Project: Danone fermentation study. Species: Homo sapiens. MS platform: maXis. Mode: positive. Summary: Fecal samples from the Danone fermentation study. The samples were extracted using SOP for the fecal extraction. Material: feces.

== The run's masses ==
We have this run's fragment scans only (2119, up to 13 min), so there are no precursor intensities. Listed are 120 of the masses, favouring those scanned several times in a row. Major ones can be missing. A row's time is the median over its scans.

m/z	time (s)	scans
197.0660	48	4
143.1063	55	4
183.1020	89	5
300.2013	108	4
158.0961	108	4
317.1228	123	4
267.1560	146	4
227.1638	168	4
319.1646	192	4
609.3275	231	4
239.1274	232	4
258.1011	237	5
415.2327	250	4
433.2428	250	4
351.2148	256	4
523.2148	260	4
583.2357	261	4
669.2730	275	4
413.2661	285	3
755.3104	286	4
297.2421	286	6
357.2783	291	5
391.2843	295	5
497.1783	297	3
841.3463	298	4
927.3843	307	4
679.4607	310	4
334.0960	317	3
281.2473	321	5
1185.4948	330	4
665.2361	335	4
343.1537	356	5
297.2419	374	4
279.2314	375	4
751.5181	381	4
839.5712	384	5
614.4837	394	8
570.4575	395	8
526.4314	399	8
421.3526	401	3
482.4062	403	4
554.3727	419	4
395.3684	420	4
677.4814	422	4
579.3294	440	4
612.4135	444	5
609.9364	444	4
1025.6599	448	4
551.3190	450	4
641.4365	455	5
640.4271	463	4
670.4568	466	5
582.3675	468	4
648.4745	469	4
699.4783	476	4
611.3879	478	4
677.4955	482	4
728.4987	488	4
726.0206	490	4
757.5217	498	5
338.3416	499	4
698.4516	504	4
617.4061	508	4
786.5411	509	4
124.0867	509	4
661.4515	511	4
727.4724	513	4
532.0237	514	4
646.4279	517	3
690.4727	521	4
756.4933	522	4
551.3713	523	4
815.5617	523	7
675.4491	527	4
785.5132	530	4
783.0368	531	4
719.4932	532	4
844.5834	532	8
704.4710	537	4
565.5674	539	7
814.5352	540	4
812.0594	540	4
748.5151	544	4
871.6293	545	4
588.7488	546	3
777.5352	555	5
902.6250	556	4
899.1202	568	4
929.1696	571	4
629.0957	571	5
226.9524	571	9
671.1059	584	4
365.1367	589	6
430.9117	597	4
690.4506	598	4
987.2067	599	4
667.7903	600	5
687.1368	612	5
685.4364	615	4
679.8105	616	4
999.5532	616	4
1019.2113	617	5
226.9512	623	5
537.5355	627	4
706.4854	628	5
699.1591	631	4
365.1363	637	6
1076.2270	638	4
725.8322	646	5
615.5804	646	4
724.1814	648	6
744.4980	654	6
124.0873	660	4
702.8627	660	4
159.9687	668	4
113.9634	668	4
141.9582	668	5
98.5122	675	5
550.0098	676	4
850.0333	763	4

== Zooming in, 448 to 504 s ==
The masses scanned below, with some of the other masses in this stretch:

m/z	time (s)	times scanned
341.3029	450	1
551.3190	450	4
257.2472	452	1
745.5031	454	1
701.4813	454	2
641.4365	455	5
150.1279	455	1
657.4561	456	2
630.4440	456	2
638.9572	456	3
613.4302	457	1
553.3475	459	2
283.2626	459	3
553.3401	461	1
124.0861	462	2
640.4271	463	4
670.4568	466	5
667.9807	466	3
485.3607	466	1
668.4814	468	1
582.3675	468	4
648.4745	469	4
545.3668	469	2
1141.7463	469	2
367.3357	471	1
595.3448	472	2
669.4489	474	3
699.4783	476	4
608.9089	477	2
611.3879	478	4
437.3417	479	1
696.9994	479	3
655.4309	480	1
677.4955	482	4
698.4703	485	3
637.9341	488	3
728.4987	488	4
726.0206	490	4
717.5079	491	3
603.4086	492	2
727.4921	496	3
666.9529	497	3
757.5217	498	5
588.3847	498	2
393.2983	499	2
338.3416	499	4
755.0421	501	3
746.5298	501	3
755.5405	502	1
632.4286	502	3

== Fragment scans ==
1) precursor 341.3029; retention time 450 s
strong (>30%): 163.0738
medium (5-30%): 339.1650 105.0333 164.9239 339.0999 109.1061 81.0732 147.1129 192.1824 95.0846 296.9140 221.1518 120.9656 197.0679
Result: Ion formula C21H41O3+; adduct and structure open. A better scan would help confirm this.

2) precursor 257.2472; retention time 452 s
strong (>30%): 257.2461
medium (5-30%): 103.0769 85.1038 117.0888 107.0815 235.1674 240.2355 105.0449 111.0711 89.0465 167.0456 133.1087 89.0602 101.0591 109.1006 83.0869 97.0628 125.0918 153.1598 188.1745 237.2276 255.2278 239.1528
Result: Ion C16H33O2+, likely [M+H]+ of C16H32O2; structure open.

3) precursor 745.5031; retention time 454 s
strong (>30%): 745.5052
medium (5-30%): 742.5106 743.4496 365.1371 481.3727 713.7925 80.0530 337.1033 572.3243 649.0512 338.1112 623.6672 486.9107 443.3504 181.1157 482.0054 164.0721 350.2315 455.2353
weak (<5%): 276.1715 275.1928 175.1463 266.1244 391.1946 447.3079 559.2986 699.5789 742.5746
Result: Best ion formula, uncertain: C38H74NaO12+. A better scan would help confirm this.

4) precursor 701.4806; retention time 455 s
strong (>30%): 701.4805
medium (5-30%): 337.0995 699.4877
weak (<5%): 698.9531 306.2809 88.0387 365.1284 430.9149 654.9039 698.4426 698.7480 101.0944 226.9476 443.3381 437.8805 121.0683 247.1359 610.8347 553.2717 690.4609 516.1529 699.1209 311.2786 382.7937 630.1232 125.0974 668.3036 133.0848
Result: Best ion formula, uncertain: C36H70NaO11+. A better scan would help confirm this.

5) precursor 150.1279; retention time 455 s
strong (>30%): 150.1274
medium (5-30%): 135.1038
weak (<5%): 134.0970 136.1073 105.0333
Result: Best ion formula, uncertain: C10H16N+. Estimated probability 0.90.
Peak assignments: 134.0970 C9H12N+ loss of CH4; 135.1038 C9H13N+•; 150.1274 C10H16N+ (precursor)

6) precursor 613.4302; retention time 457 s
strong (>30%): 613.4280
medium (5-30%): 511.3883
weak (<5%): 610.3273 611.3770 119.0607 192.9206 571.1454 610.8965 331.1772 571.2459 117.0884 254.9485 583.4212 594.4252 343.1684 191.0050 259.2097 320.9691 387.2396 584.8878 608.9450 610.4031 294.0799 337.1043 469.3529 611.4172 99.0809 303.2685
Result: Best ion formula, uncertain: C32H62NaO9+. Another ion of the same compound would help confirm this.

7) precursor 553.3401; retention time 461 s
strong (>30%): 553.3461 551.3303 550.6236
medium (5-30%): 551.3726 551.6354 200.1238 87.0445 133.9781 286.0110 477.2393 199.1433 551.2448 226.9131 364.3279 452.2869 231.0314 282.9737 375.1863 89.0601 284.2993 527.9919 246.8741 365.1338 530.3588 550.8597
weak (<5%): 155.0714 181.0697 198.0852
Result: Fragments with one fitting formula: 89.0601 C4H9O2+, 87.0445 C4H7O2+. Often a marker: 89.0601 (polyethylene glycol unit); isomers are possible. No formula scored well. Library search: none.

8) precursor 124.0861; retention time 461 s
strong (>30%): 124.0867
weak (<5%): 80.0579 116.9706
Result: Ion formula C6H10N3+; adduct and structure open. A better scan would help confirm this.

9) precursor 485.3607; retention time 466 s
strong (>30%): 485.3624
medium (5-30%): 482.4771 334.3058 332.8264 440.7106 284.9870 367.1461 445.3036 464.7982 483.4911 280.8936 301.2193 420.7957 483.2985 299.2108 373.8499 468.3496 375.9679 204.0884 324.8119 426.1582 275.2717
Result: Best ion formula, uncertain: C29H50NaO4+. Another ion of the same compound would help confirm this.

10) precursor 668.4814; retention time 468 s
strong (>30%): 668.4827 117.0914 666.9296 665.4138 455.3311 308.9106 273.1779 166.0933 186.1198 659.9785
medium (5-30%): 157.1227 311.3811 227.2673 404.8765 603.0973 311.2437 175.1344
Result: Fragments with one fitting formula: 157.1227 C9H17O2+, 117.0914 C6H13O2+. No formula scored well. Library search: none.

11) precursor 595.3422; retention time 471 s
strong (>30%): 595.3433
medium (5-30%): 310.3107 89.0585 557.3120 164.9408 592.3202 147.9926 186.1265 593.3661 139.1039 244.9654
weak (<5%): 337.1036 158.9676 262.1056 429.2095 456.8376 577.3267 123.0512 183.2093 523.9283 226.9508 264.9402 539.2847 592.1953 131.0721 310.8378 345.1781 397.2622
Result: Best ion formula, uncertain: C30H52NaO10+. Another ion of the same compound would help confirm this.

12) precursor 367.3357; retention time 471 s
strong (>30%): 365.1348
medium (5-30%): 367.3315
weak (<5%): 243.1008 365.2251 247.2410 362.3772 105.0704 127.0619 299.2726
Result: Ion formula C27H43+; adduct and structure open. A better scan would help confirm this. Some main peaks are unassigned, so the spectrum may be mixed.

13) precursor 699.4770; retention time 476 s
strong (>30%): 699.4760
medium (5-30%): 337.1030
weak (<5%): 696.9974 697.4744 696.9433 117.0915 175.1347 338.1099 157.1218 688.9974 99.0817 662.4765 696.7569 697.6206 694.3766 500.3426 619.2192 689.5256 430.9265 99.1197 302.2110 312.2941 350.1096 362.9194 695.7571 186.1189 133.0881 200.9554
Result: Best ion formula, uncertain: C40H68NaO8+. Another ion of the same compound would help confirm this.

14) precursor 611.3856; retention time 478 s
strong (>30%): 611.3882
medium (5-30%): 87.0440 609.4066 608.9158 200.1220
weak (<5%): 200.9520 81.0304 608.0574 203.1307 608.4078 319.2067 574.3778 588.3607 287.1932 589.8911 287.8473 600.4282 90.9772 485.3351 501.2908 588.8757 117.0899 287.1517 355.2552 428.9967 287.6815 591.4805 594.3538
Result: Fragments with one fitting formula: 87.0440 C4H7O2+. No formula scored well. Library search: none.

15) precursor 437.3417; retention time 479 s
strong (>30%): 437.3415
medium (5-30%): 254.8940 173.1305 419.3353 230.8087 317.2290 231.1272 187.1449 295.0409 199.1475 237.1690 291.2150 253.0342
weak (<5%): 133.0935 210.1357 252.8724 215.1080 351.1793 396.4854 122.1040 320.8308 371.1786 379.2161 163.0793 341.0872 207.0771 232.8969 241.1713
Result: Best ion formula, uncertain: C30H45O2+. A better scan would help confirm this.

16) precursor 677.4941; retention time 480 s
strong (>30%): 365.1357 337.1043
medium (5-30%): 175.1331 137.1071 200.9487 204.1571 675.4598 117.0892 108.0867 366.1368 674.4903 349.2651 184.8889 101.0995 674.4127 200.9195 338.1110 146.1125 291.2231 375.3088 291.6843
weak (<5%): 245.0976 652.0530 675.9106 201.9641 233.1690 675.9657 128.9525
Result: Best ion formula, uncertain: C40H69O8+. A better scan would help confirm this.

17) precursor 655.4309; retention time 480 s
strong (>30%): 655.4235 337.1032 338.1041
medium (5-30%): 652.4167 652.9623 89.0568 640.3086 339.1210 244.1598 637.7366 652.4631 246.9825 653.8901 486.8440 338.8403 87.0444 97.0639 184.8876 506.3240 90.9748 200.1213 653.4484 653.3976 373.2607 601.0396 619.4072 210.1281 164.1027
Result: Mass differences fit 2 H2O to 619.4072. Fragments with one fitting formula: 87.0444 C4H7O2+. No formula scored well. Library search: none.

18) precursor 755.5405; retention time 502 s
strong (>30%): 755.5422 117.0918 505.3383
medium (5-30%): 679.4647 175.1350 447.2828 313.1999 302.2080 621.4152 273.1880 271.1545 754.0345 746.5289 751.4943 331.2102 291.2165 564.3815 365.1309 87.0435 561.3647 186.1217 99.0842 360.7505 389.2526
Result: Fragments with one fitting formula: 117.0918 C6H13O2+, 87.0435 C4H7O2+. No formula scored well. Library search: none.

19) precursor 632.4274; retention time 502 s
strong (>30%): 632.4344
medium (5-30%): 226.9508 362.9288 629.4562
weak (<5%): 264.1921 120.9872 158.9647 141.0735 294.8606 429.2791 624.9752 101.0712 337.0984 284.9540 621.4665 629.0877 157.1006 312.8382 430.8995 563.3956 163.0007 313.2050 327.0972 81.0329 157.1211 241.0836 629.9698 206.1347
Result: Fragments with one fitting formula: 157.1006 C12H13+, 101.0712 C4H9N2O+. No formula scored well. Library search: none.

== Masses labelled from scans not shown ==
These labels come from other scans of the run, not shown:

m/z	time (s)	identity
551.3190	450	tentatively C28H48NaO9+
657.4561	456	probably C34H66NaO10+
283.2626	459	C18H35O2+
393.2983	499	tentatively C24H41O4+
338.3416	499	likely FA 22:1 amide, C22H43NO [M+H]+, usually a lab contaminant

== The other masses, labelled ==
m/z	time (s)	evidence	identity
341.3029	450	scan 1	probably C21H41O3+
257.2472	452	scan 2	probably C16H32O2 [M+H]+
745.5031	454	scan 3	tentatively C38H74NaO12+
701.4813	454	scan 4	tentatively C36H70NaO11+
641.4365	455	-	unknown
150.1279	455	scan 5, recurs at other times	tentatively C10H16N+ (perhaps background, or a peak's tail)
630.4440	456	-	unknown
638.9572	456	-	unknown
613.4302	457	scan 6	tentatively C32H62NaO9+
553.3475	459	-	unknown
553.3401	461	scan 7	unknown
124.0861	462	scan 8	probably C6H10N3+
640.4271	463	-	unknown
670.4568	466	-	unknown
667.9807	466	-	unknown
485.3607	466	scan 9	tentatively C29H50NaO4+
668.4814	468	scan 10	unknown
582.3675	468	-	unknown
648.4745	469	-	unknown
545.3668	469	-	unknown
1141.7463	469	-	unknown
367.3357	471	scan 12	probably C27H43+ (the spectrum may be mixed)
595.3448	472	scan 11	tentatively C30H52NaO10+
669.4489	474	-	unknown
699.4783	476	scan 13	tentatively C40H68NaO8+
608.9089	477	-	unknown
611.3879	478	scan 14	unknown
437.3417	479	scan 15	tentatively C30H45O2+
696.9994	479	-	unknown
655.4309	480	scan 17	unknown
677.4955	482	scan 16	tentatively C40H69O8+
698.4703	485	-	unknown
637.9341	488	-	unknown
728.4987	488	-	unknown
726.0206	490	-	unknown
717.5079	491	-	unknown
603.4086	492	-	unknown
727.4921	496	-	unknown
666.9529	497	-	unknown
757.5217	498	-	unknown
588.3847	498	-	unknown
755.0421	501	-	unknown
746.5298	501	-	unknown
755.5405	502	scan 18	unknown
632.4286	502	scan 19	unknown